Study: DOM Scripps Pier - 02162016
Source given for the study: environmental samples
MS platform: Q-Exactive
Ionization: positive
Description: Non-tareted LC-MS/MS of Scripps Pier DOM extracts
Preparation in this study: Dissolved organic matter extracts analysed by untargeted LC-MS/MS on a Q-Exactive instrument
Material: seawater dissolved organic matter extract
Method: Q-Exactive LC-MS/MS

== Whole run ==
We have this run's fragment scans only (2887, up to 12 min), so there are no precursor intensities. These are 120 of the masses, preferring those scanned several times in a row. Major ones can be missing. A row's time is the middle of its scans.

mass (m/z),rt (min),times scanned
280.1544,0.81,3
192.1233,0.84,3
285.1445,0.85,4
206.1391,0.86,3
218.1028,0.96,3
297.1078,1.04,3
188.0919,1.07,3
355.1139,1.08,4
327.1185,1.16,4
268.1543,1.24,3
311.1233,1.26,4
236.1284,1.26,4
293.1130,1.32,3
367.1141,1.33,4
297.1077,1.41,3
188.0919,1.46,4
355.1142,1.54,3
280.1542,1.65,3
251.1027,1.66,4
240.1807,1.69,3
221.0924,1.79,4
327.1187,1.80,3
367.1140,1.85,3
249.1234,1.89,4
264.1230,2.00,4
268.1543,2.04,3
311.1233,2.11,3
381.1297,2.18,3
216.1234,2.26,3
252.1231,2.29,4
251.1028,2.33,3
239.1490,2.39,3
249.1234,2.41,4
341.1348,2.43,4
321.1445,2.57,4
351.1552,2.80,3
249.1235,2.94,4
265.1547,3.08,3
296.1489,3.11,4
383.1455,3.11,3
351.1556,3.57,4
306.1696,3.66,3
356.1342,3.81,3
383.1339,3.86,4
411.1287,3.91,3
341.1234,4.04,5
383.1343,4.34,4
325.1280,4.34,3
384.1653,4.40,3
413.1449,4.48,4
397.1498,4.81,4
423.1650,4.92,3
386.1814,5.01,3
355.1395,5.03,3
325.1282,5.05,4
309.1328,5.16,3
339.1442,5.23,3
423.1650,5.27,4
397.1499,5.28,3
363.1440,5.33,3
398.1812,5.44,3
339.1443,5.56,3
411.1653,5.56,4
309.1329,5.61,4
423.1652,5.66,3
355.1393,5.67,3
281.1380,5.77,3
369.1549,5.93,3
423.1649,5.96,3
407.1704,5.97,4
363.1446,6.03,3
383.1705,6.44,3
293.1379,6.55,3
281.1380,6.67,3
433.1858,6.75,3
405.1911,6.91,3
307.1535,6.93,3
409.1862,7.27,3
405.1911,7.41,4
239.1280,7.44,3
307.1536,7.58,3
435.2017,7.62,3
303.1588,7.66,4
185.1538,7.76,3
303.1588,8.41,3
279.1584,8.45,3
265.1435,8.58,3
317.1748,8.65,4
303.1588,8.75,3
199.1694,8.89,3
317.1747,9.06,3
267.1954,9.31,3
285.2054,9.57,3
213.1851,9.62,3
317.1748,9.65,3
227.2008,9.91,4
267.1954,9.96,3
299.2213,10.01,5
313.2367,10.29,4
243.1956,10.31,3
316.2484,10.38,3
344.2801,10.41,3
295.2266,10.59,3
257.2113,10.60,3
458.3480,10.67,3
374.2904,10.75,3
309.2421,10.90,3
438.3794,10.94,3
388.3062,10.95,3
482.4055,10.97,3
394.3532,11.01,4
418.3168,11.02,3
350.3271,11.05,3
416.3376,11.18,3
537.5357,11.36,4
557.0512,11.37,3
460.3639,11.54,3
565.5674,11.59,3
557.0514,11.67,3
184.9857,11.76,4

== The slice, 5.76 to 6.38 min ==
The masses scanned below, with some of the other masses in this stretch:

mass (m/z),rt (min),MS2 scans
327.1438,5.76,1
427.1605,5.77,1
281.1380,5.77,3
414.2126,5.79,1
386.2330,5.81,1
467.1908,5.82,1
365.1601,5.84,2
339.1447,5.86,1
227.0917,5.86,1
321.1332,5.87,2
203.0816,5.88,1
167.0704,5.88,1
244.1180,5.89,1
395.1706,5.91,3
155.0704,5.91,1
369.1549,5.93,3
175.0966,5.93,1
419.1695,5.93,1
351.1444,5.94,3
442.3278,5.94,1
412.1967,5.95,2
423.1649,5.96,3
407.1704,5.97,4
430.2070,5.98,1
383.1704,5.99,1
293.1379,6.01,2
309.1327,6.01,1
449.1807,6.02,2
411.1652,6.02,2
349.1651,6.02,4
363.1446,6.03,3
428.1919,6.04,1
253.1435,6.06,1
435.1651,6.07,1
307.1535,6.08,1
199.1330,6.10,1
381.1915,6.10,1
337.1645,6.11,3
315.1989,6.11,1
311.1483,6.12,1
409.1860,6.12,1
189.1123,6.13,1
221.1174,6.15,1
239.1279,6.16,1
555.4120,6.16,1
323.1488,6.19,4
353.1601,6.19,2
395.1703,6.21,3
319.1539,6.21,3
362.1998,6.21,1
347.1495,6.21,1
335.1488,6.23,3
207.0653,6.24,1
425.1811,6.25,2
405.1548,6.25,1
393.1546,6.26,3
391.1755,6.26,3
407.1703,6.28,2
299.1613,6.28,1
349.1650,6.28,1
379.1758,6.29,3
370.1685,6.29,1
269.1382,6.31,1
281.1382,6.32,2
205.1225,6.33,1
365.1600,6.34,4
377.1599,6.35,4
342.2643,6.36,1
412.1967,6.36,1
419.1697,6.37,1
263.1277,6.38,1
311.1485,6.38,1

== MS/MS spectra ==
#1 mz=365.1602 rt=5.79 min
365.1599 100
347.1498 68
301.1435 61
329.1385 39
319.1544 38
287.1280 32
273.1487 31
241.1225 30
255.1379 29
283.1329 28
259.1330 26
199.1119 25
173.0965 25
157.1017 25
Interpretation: Composition C19H25O7+; not identified further.
Fragment ions: 157.1017: C12H13+ | 173.0965: C12H13O+ | 199.1119: C14H15O+ | 241.1225: C16H17O2+ | 255.1379: C17H19O2+ | 259.1330: C16H19O3+ | 273.1487: C17H21O3+ | 283.1329: C18H19O3+ | 287.1280: C17H19O4+ | 301.1435: C18H21O4+ | 319.1544: C18H23O5+ | 329.1385: C19H21O5+ | 347.1498: C19H23O6+ | 365.1599: C19H25O7+ (precursor)

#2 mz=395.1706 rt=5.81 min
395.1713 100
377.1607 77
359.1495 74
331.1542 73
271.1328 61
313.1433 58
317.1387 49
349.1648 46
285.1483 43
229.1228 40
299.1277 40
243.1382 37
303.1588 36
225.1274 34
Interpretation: Composition C20H27O8+; not identified further.
Fragment ions: 225.1274: C16H17O+ | 229.1228: C15H17O2+ | 243.1382: C16H19O2+ | 271.1328: C17H19O3+ | 285.1483: C18H21O3+ | 299.1277: C18H19O4+ | 303.1588: C18H23O4+ | 313.1433: C19H21O4+ | 317.1387: C18H21O5+ | 331.1542: C19H23O5+ | 349.1648: C19H25O6+ | 359.1495: C20H23O6+ | 377.1607: C20H25O7+ | 395.1713: C20H27O8+ (precursor)

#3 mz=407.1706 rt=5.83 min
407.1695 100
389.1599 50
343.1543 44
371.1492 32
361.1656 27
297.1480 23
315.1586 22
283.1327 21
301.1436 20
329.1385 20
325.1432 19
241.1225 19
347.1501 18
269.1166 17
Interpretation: Ion C21H27O8+, likely [M+H]+ of C21H26O8; structure open.
Fragment ions: 241.1225: C16H17O2+ | 283.1327: C18H19O3+ | 301.1436: C18H21O4+ | 325.1432: C20H21O4+ | 329.1385: C19H21O5+ | 343.1543: C20H23O5+ | 347.1501: C19H23O6+ | 361.1656: C20H25O6+ | 371.1492: C21H23O6+ | 389.1599: C21H25O7+ | 407.1695: C21H27O8+ (precursor)

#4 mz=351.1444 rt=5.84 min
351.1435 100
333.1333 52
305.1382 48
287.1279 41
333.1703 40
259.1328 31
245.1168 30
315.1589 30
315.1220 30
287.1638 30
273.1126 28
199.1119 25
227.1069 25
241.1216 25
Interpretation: Composition C18H23O7+; not identified further.
Fragment ions: 199.1119: C14H15O+ | 227.1069: C15H15O2+ | 245.1168: C15H17O3+ | 259.1328: C16H19O3+ | 273.1126: C16H17O4+ | 287.1279: C17H19O4+ | 305.1382: C17H21O5+ | 333.1333: C18H21O6+ | 351.1435: C18H23O7+ (precursor)

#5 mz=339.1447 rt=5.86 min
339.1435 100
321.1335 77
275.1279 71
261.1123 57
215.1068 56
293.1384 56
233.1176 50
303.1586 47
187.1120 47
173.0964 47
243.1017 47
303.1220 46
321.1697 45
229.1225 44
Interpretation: Ion C17H23O7+, likely [M+H]+ of C17H22O7; structure open.
Fragment ions: 173.0964: C12H13O+ | 187.1120: C13H15O+ | 215.1068: C14H15O2+ | 229.1225: C15H17O2+ | 233.1176: C14H17O3+ | 243.1017: C15H15O3+ | 261.1123: C15H17O4+ | 275.1279: C16H19O4+ | 293.1384: C16H21O5+ | 321.1335: C17H21O6+ | 339.1435: C17H23O7+ (precursor)

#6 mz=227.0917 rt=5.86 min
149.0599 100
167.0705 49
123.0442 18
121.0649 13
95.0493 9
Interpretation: Ion C11H15O5+, likely [M+H]+ of C11H14O5; structure open.
Fragment ions: 95.0493: C6H7O+ | 121.0649: C8H9O+ | 123.0442: C7H7O2+ | 149.0599: C9H9O2+ | 167.0705: C9H11O3+

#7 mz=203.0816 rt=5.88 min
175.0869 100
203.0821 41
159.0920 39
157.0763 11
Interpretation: Ion C11H11N2O2+, likely [M+H]+ of C11H10N2O2; structure open.
Candidates for C11H10N2O2 [M+H]+, with the chance of each: 6,7-dimethylquinoxaline-2-carboxylic acid, Cc1cc2ncc(C(=O)O)nc2cc1C, p=0.29 | something else, p=0.71
Fragment ions: 157.0763: C10H9N2+ | 159.0920: C10H11N2+ | 175.0869: C10H11N2O+ | 203.0821: C11H11N2O2+ (precursor)

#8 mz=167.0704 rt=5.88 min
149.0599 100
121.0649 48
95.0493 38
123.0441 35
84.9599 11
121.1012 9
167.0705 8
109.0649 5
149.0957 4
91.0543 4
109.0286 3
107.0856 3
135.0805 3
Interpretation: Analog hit: 3,4-dihydroxyphenylglycol | OCC(O)c1ccc(O)c(O)c1 | [M+H-H2O]+ | delta +14.0157 | +CH2. Ion formula C9H11O3+. The scaffold is a hypothesis.
Fragment ions: 95.0493: C6H7O+ | 109.0286: C6H5O2+ | 109.0649: C7H9O+ | 121.0649: C8H9O+ | 123.0441: C7H7O2+ | 149.0599: C9H9O2+ | 167.0705: C9H11O3+ (precursor)

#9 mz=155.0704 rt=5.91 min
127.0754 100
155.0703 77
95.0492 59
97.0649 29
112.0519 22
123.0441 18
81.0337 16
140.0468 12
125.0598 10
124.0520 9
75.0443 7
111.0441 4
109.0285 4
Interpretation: Composition C8H11O3+; not identified further.
Fragment ions: 75.0443: C3H7O2+ | 81.0337: C5H5O+ | 95.0492: C6H7O+ | 97.0649: C6H9O+ | 111.0441: C6H7O2+ | 123.0441: C7H7O2+ | 125.0598: C7H9O2+ | 127.0754: C7H11O2+ | 140.0468: C7H8O3+• | 155.0703: C8H11O3+ (precursor)

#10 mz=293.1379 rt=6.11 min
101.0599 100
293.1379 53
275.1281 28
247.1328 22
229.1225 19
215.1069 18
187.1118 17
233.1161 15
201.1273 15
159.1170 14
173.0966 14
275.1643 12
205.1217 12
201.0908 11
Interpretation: Composition C16H21O5+; not identified further.
Fragment ions: 101.0599: C5H9O2+ | 159.1170: C12H15+ | 173.0966: C12H13O+ | 187.1118: C13H15O+ | 201.0908: C13H13O2+ | 201.1273: C14H17O+ | 205.1217: C13H17O2+ | 215.1069: C14H15O2+ | 229.1225: C15H17O2+ | 247.1328: C15H19O3+ | 275.1281: C16H19O4+ | 293.1379: C16H21O5+ (precursor)

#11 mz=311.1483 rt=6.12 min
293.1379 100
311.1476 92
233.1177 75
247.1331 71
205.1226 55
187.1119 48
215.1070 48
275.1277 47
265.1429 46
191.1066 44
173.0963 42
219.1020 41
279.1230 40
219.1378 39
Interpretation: Ion C16H23O6+, likely [M+H]+ of C16H22O6; structure open.
Fragment ions: 173.0963: C12H13O+ | 187.1119: C13H15O+ | 191.1066: C12H15O2+ | 205.1226: C13H17O2+ | 215.1070: C14H15O2+ | 219.1020: C13H15O3+ | 219.1378: C14H19O2+ | 233.1177: C14H17O3+ | 247.1331: C15H19O3+ | 265.1429: C15H21O4+ | 275.1277: C16H19O4+ | 279.1230: C15H19O5+ | 293.1379: C16H21O5+ | 311.1476: C16H23O6+ (precursor)

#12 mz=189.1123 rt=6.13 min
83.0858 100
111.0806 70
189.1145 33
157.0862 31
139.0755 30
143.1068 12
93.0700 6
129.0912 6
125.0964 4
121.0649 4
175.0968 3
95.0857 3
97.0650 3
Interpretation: [M+H]+ of C9H16O4; a weak lead is Suberic acid monomethyl ester, COC(=O)CCCCCCC(=O)O or something close to it.
Candidates for C9H16O4 [M+H]+, with the chance of each: Suberic acid monomethyl ester, COC(=O)CCCCCCC(=O)O, p=0.35 | Azelaic acid, O=C(O)CCCCCCCC(=O)O, p=0.10 | something else, p=0.55
Fragment ions: 83.0858: C6H11+ | 93.0700: C7H9+ | 111.0806: C7H11O+ | 121.0649: C8H9O+ | 125.0964: C8H13O+ | 129.0912: C7H13O2+ | 139.0755: C8H11O2+ | 143.1068: C8H15O2+ | 157.0862: C8H13O3+ | 189.1145: C9H17O4+ (precursor)

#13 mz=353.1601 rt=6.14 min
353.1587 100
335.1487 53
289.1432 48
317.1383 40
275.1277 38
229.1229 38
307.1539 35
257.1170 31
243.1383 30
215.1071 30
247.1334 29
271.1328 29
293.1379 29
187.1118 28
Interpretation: Ion C18H25O7+, likely [M+H]+ of C18H24O7; structure open.
Fragment ions: 187.1118: C13H15O+ | 215.1071: C14H15O2+ | 229.1229: C15H17O2+ | 243.1383: C16H19O2+ | 247.1334: C15H19O3+ | 257.1170: C16H17O3+ | 271.1328: C17H19O3+ | 275.1277: C16H19O4+ | 289.1432: C17H21O4+ | 293.1379: C16H21O5+ | 307.1539: C17H23O5+ | 317.1383: C18H21O5+ | 335.1487: C18H23O6+ | 353.1587: C18H25O7+ (precursor)

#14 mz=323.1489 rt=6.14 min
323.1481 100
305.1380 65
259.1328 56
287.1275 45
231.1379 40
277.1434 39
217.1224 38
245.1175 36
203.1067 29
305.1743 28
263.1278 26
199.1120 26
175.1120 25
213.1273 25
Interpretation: Ion C17H23O6+, likely [M+H]+ of C17H22O6; structure open.
Candidates for C17H22O6 [M+H]+, with the chance of each: COC1OC(=O)CC2C3(C)CCCC4(C)C(=O)OC(C43)C3OC132 (in silico), p=0.08 | CC1CCC23C4C(=O)OC2(OC2OC(=O)C4C2(C)C3(C)C)C1O, p=0.04 | Cochliospicin A, CCC1(C)C(=O)C2=C(C(=O)C13CC(O)C(=O)O3)C(C)C(C)OC2, p=0.03 | something else, p=0.85
Fragment ions: 175.1120: C12H15O+ | 199.1120: C14H15O+ | 203.1067: C13H15O2+ | 213.1273: C15H17O+ | 217.1224: C14H17O2+ | 231.1379: C15H19O2+ | 245.1175: C15H17O3+ | 259.1328: C16H19O3+ | 263.1278: C15H19O4+ | 277.1434: C16H21O4+ | 287.1275: C17H19O4+ | 305.1380: C17H21O5+ | 323.1481: C17H23O6+ (precursor)

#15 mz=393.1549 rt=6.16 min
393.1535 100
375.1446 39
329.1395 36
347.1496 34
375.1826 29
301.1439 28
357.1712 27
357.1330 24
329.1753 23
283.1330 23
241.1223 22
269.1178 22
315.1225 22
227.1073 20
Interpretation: Composition C20H25O8+; not identified further.
Fragment ions: 227.1073: C15H15O2+ | 241.1223: C16H17O2+ | 269.1178: C17H17O3+ | 283.1330: C18H19O3+ | 301.1439: C18H21O4+ | 315.1225: C18H19O5+ | 329.1395: C19H21O5+ | 347.1496: C19H23O6+ | 357.1330: C20H21O6+ | 375.1446: C20H23O7+ | 393.1535: C20H25O8+ (precursor)

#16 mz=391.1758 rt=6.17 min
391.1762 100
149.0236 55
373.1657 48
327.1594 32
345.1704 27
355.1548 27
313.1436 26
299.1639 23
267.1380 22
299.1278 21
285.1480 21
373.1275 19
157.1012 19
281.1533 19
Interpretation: Composition C21H27O7+; not identified further.
Fragment ions: 149.0236: C8H5O3+ | 157.1012: C12H13+ | 267.1380: C18H19O2+ | 281.1533: C19H21O2+ | 285.1480: C18H21O3+ | 299.1278: C18H19O4+ | 299.1639: C19H23O3+ | 313.1436: C19H21O4+ | 327.1594: C20H23O4+ | 345.1704: C20H25O5+ | 355.1548: C21H23O5+ | 373.1657: C21H25O6+ | 391.1762: C21H27O7+ (precursor)

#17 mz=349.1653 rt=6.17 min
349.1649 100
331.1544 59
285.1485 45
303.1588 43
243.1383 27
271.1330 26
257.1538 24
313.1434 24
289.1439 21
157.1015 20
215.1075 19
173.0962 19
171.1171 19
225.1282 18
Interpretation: Composition C19H25O6+; not identified further.
Fragment ions: 157.1015: C12H13+ | 171.1171: C13H15+ | 173.0962: C12H13O+ | 215.1075: C14H15O2+ | 225.1282: C16H17O+ | 243.1383: C16H19O2+ | 257.1538: C17H21O2+ | 271.1330: C17H19O3+ | 285.1485: C18H21O3+ | 289.1439: C17H21O4+ | 303.1588: C18H23O4+ | 313.1434: C19H21O4+ | 331.1544: C19H23O5+ | 349.1649: C19H25O6+ (precursor)

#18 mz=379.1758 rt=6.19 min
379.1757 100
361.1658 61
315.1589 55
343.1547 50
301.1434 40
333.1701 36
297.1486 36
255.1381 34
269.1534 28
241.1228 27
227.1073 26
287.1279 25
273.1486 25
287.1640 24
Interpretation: Composition C20H27O7+; not identified further.
Fragment ions: 227.1073: C15H15O2+ | 241.1228: C16H17O2+ | 255.1381: C17H19O2+ | 269.1534: C18H21O2+ | 273.1486: C17H21O3+ | 287.1279: C17H19O4+ | 287.1640: C18H23O3+ | 297.1486: C19H21O3+ | 301.1434: C18H21O4+ | 315.1589: C19H23O4+ | 333.1701: C19H25O5+ | 343.1547: C20H23O5+ | 361.1658: C20H25O6+ | 379.1757: C20H27O7+ (precursor)

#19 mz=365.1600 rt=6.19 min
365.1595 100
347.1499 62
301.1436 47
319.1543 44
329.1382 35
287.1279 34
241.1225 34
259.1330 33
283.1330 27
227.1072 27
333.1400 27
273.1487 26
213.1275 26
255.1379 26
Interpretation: Ion C19H25O7+, likely [M+H]+ of C19H24O7; structure open.
Fragment ions: 213.1275: C15H17O+ | 227.1072: C15H15O2+ | 241.1225: C16H17O2+ | 255.1379: C17H19O2+ | 259.1330: C16H19O3+ | 273.1487: C17H21O3+ | 283.1330: C18H19O3+ | 287.1279: C17H19O4+ | 301.1436: C18H21O4+ | 319.1543: C18H23O5+ | 329.1382: C19H21O5+ | 347.1499: C19H23O6+ | 365.1595: C19H25O7+ (precursor)

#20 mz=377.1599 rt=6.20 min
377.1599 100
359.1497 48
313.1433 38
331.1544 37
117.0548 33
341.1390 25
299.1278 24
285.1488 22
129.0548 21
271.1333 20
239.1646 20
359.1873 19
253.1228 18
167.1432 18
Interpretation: Composition C20H25O7+; not identified further.
Fragment ions: 117.0548: C5H9O3+ | 129.0548: C6H9O3+ | 167.1432: C11H19O+ | 253.1228: C17H17O2+ | 271.1333: C17H19O3+ | 285.1488: C18H21O3+ | 299.1278: C18H19O4+ | 313.1433: C19H21O4+ | 331.1544: C19H23O5+ | 341.1390: C20H21O5+ | 359.1497: C20H23O6+ | 377.1599: C20H25O7+ (precursor)

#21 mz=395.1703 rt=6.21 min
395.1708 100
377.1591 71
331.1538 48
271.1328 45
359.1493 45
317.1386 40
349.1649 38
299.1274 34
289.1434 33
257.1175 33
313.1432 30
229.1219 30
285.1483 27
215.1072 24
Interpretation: Ion C20H27O8+, likely [M+H]+ of C20H26O8; structure open.
Fragment ions: 215.1072: C14H15O2+ | 229.1219: C15H17O2+ | 257.1175: C16H17O3+ | 271.1328: C17H19O3+ | 285.1483: C18H21O3+ | 289.1434: C17H21O4+ | 299.1274: C18H19O4+ | 313.1432: C19H21O4+ | 317.1386: C18H21O5+ | 331.1538: C19H23O5+ | 349.1649: C19H25O6+ | 359.1493: C20H23O6+ | 377.1591: C20H25O7+ | 395.1708: C20H27O8+ (precursor)

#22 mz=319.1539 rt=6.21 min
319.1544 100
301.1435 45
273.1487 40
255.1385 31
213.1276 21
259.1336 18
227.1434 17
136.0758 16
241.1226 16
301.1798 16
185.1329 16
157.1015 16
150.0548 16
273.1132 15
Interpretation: Composition C18H23O5+; not identified further.
Fragment ions: 157.1015: C12H13+ | 185.1329: C14H17+ | 213.1276: C15H17O+ | 227.1434: C16H19O+ | 241.1226: C16H17O2+ | 255.1385: C17H19O2+ | 259.1336: C16H19O3+ | 273.1132: C16H17O4+ | 273.1487: C17H21O3+ | 301.1435: C18H21O4+ | 319.1544: C18H23O5+ (precursor)

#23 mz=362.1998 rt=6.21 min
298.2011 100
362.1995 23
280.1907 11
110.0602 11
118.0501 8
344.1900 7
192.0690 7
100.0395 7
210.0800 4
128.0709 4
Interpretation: Best ion formula, uncertain: C17H32NO5S+. This ion alone may not settle the call.
Fragment ions: 100.0395: C4H6NO2+ | 110.0602: C6H8NO+ | 118.0501: C4H8NO3+ | 192.0690: C7H14NO3S+ | 210.0800: C7H16NO4S+ | 280.1907: C16H26NO3+ | 298.2011: C16H28NO4+ | 344.1900: C17H30NO4S+ | 362.1995: C17H32NO5S+ (precursor)

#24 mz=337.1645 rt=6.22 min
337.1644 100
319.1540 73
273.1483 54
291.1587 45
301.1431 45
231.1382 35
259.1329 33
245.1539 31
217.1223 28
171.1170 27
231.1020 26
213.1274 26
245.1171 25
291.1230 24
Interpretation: Ion C18H25O6+, likely [M+H]+ of C18H24O6; structure open.
Fragment ions: 171.1170: C13H15+ | 213.1274: C15H17O+ | 217.1223: C14H17O2+ | 231.1020: C14H15O3+ | 231.1382: C15H19O2+ | 245.1171: C15H17O3+ | 245.1539: C16H21O2+ | 259.1329: C16H19O3+ | 273.1483: C17H21O3+ | 291.1230: C16H19O5+ | 291.1587: C17H23O4+ | 301.1431: C18H21O4+ | 319.1540: C18H23O5+ | 337.1644: C18H25O6+ (precursor)

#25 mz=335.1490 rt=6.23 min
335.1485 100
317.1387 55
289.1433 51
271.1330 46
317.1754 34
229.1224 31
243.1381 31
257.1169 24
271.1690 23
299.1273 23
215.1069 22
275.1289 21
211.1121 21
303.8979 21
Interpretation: Composition C18H23O6+; not identified further.
Fragment ions: 211.1121: C15H15O+ | 215.1069: C14H15O2+ | 229.1224: C15H17O2+ | 243.1381: C16H19O2+ | 257.1169: C16H17O3+ | 271.1330: C17H19O3+ | 275.1289: C16H19O4+ | 289.1433: C17H21O4+ | 299.1273: C18H19O4+ | 317.1387: C18H21O5+ | 335.1485: C18H23O6+ (precursor)

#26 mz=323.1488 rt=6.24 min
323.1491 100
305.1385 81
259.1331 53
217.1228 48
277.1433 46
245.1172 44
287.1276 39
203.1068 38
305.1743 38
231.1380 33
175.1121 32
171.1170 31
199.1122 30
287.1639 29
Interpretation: Ion C17H23O6+, likely [M+H]+ of C17H22O6; structure open.
Fragment ions: 171.1170: C13H15+ | 175.1121: C12H15O+ | 199.1122: C14H15O+ | 203.1068: C13H15O2+ | 217.1228: C14H17O2+ | 231.1380: C15H19O2+ | 245.1172: C15H17O3+ | 259.1331: C16H19O3+ | 277.1433: C16H21O4+ | 287.1276: C17H19O4+ | 305.1385: C17H21O5+ | 323.1491: C17H23O6+ (precursor)

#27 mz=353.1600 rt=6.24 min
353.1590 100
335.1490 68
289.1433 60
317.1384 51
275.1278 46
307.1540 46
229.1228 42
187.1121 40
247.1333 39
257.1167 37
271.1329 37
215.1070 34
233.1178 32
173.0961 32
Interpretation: Ion C18H25O7+, likely [M+H]+ of C18H24O7; structure open.
Fragment ions: 173.0961: C12H13O+ | 187.1121: C13H15O+ | 215.1070: C14H15O2+ | 229.1228: C15H17O2+ | 233.1178: C14H17O3+ | 247.1333: C15H19O3+ | 257.1167: C16H17O3+ | 271.1329: C17H19O3+ | 275.1278: C16H19O4+ | 289.1433: C17H21O4+ | 307.1540: C17H23O5+ | 317.1384: C18H21O5+ | 335.1490: C18H23O6+ | 353.1590: C18H25O7+ (precursor)

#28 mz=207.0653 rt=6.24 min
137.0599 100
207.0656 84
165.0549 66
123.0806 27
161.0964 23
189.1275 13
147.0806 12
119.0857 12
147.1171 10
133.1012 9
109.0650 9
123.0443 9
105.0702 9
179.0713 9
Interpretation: Composition C11H11O4+; not identified further.
Fragment ions: 105.0702: C8H9+ | 109.0650: C7H9O+ | 119.0857: C9H11+ | 123.0443: C7H7O2+ | 123.0806: C8H11O+ | 137.0599: C8H9O2+ | 165.0549: C9H9O3+ | 179.0713: C10H11O3+ | 207.0656: C11H11O4+ (precursor)

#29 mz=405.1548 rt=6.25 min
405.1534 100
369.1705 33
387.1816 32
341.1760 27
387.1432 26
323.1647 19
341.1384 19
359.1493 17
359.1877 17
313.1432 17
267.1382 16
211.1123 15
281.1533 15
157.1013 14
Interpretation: Composition C21H25O8+; not identified further. This ion alone may not settle the call.
Fragment ions: 157.1013: C12H13+ | 211.1123: C15H15O+ | 267.1382: C18H19O2+ | 281.1533: C19H21O2+ | 313.1432: C19H21O4+ | 341.1384: C20H21O5+ | 359.1493: C20H23O6+ | 405.1534: C21H25O8+ (precursor)

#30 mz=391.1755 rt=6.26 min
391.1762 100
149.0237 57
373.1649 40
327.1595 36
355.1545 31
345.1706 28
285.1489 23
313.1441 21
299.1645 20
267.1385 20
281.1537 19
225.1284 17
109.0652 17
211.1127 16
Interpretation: Composition C21H27O7+; not identified further.
Fragment ions: 109.0652: C7H9O+ | 149.0237: C8H5O3+ | 211.1127: C15H15O+ | 225.1284: C16H17O+ | 267.1385: C18H19O2+ | 281.1537: C19H21O2+ | 285.1489: C18H21O3+ | 299.1645: C19H23O3+ | 313.1441: C19H21O4+ | 327.1595: C20H23O4+ | 345.1706: C20H25O5+ | 355.1545: C21H23O5+ | 373.1649: C21H25O6+ | 391.1762: C21H27O7+ (precursor)

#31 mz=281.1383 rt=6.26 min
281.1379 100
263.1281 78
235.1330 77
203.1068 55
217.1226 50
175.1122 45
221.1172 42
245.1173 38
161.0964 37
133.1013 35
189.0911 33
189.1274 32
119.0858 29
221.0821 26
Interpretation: Ion C15H21O5+, likely [M+H]+ of C15H20O5; structure open.
Fragment ions: 119.0858: C9H11+ | 133.1013: C10H13+ | 161.0964: C11H13O+ | 175.1122: C12H15O+ | 189.0911: C12H13O2+ | 189.1274: C13H17O+ | 203.1068: C13H15O2+ | 217.1226: C14H17O2+ | 221.0821: C12H13O4+ | 221.1172: C13H17O3+ | 235.1330: C14H19O3+ | 245.1173: C15H17O3+ | 263.1281: C15H19O4+ | 281.1379: C15H21O5+ (precursor)

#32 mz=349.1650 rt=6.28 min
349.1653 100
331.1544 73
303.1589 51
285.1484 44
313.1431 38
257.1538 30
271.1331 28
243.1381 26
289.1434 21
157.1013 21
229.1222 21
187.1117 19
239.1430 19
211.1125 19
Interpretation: Composition C19H25O6+; not identified further.
Fragment ions: 157.1013: C12H13+ | 187.1117: C13H15O+ | 211.1125: C15H15O+ | 229.1222: C15H17O2+ | 239.1430: C17H19O+ | 243.1381: C16H19O2+ | 257.1538: C17H21O2+ | 271.1331: C17H19O3+ | 285.1484: C18H21O3+ | 289.1434: C17H21O4+ | 303.1589: C18H23O4+ | 313.1431: C19H21O4+ | 331.1544: C19H23O5+ | 349.1653: C19H25O6+ (precursor)

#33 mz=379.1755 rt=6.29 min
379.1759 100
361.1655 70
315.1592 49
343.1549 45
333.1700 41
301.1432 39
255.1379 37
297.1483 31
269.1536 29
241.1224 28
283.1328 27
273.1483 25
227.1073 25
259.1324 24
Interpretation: Composition C20H27O7+; not identified further.
Fragment ions: 227.1073: C15H15O2+ | 241.1224: C16H17O2+ | 255.1379: C17H19O2+ | 259.1324: C16H19O3+ | 269.1536: C18H21O2+ | 273.1483: C17H21O3+ | 283.1328: C18H19O3+ | 297.1483: C19H21O3+ | 301.1432: C18H21O4+ | 315.1592: C19H23O4+ | 333.1700: C19H25O5+ | 343.1549: C20H23O5+ | 361.1655: C20H25O6+ | 379.1759: C20H27O7+ (precursor)

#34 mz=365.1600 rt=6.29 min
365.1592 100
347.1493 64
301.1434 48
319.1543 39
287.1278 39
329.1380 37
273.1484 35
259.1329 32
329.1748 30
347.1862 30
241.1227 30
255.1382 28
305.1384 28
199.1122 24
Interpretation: Composition C19H25O7+; not identified further.
Fragment ions: 199.1122: C14H15O+ | 241.1227: C16H17O2+ | 255.1382: C17H19O2+ | 259.1329: C16H19O3+ | 273.1484: C17H21O3+ | 287.1278: C17H19O4+ | 301.1434: C18H21O4+ | 305.1384: C17H21O5+ | 319.1543: C18H23O5+ | 329.1380: C19H21O5+ | 347.1493: C19H23O6+ | 365.1592: C19H25O7+ (precursor)

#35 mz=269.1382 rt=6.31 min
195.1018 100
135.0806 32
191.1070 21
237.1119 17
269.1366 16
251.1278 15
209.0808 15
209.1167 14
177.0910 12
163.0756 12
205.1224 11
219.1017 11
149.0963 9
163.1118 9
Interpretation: Composition C14H21O5+; not identified further.
Fragment ions: 135.0806: C9H11O+ | 149.0963: C10H13O+ | 163.0756: C10H11O2+ | 163.1118: C11H15O+ | 177.0910: C11H13O2+ | 191.1070: C12H15O2+ | 195.1018: C11H15O3+ | 205.1224: C13H17O2+ | 209.0808: C11H13O4+ | 209.1167: C12H17O3+ | 219.1017: C13H15O3+ | 237.1119: C13H17O4+ | 251.1278: C14H19O4+ | 269.1366: C14H21O5+ (precursor)

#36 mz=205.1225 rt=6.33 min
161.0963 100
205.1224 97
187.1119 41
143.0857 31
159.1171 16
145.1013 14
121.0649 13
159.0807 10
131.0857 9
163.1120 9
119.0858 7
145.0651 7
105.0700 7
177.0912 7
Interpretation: Composition C13H17O2+; not identified further.
Fragment ions: 105.0700: C8H9+ | 119.0858: C9H11+ | 121.0649: C8H9O+ | 131.0857: C10H11+ | 143.0857: C11H11+ | 145.0651: C10H9O+ | 145.1013: C11H13+ | 159.0807: C11H11O+ | 159.1171: C12H15+ | 161.0963: C11H13O+ | 163.1120: C11H15O+ | 177.0912: C11H13O2+ | 187.1119: C13H15O+ | 205.1224: C13H17O2+ (precursor)

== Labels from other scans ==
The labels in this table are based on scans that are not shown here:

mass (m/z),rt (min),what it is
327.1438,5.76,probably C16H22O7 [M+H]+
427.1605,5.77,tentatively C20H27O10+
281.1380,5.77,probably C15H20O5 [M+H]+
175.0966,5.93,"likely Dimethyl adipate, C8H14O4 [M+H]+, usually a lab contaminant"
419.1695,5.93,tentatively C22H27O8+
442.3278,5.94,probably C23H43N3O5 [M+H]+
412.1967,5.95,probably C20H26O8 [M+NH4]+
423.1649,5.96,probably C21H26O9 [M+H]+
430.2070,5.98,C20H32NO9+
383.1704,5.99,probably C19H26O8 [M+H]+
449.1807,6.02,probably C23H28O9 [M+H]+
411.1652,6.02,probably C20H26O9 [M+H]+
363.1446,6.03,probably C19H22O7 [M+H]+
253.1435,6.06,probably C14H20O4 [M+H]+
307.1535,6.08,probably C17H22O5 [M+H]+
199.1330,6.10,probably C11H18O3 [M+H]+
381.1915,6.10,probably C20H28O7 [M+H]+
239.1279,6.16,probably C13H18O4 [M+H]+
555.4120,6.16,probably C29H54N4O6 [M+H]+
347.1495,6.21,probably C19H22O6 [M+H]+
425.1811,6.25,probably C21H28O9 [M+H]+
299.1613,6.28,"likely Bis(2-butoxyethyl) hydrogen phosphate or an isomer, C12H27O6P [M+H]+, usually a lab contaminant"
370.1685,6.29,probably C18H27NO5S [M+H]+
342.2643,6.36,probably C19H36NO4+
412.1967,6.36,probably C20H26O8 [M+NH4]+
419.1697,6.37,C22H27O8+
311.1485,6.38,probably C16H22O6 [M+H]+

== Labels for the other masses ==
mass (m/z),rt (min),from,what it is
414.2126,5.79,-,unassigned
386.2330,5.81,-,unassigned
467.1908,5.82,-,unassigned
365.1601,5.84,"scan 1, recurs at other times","C19H25O7+ (perhaps background, or a peak's tail)"
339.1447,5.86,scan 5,probably C17H22O7 [M+H]+
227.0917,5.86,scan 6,probably C11H14O5 [M+H]+
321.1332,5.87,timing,probably [M+H-H2O]+ of the molecule that gives 339.1447 (C17H22O7)
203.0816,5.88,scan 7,probably C11H10N2O2 [M+H]+
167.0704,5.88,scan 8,C9H11O3+
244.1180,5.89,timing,probably [M+NH4]+ of the molecule that gives 227.0917 (C11H14O5)
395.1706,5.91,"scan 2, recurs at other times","C20H27O8+ (perhaps background, or a peak's tail)"
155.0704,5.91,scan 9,C8H11O3+
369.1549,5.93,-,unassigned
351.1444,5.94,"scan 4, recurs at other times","C18H23O7+ (perhaps background, or a peak's tail)"
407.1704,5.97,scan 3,probably C21H26O8 [M+H]+
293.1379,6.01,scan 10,C16H21O5+
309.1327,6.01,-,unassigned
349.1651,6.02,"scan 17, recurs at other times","C19H25O6+ (perhaps background, or a peak's tail)"
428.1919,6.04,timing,probably [M+NH4]+ of the molecule that gives 411.1652 (C20H26O9)
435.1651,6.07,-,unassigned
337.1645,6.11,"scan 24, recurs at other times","probably C18H24O6 [M+H]+ (perhaps background, or a peak's tail)"
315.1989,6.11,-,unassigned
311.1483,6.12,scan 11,probably C16H22O6 [M+H]+
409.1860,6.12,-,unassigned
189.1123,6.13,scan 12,"tentatively Suberic acid monomethyl ester or an isomer, C9H16O4 [M+H]+"
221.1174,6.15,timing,probably [M+H-H2O]+ of the molecule that gives 239.1279 (C13H18O4)
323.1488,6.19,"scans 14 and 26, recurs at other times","probably C17H22O6 [M+H]+ (perhaps background, or a peak's tail)"
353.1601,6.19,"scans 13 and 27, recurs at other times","probably C18H24O7 [M+H]+ (perhaps background, or a peak's tail)"
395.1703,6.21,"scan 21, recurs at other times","probably C20H26O8 [M+H]+ (perhaps background, or a peak's tail)"
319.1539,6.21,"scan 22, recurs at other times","C18H23O5+ (perhaps background, or a peak's tail)"
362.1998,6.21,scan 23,tentatively C17H32NO5S+
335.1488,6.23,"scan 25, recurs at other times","C18H23O6+ (perhaps background, or a peak's tail)"
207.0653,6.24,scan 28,C11H11O4+
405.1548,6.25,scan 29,probably C21H25O8+
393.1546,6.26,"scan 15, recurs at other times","C20H25O8+ (perhaps background, or a peak's tail)"
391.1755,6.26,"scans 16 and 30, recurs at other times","C21H27O7+ (perhaps background, or a peak's tail)"
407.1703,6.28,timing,probably [M+H-H2O]+ of the molecule that gives 425.1811 (C21H28O9)
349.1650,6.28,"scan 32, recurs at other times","C19H25O6+ (perhaps background, or a peak's tail)"
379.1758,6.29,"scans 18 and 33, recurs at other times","C20H27O7+ (perhaps background, or a peak's tail)"
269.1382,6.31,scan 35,C14H21O5+
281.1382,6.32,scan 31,probably C15H20O5 [M+H]+
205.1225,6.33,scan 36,C13H17O2+
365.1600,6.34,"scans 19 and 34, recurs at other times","probably C19H24O7 [M+H]+ (perhaps background, or a peak's tail)"
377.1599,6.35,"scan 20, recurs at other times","C20H25O7+ (perhaps background, or a peak's tail)"
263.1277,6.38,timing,probably [M+H-H2O]+ of the molecule that gives 281.1382 (C15H20O5)

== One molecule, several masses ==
- At 5.86 min, 2 masses probably come from one molecule, C17H22O7: 339.1447 [M+H]+ and 321.1332 [M+H-H2O]+.
- At 5.86 min, 2 masses probably come from one molecule, C11H14O5: 227.0917 [M+H]+ and 244.1180 [M+NH4]+.
- At 6.02 min, 2 masses probably come from one molecule, C20H26O9: 411.1652 [M+H]+ and 428.1919 [M+NH4]+.
- At 6.16 min, 2 masses probably come from one molecule, C13H18O4: 239.1279 [M+H]+ and 221.1174 [M+H-H2O]+.
- At 6.25 min, 2 masses probably come from one molecule, C21H28O9: 425.1811 [M+H]+ and 407.1703 [M+H-H2O]+.
- At 6.32 min, 2 masses probably come from one molecule, C15H20O5: 281.1382 [M+H]+ and 263.1277 [M+H-H2O]+.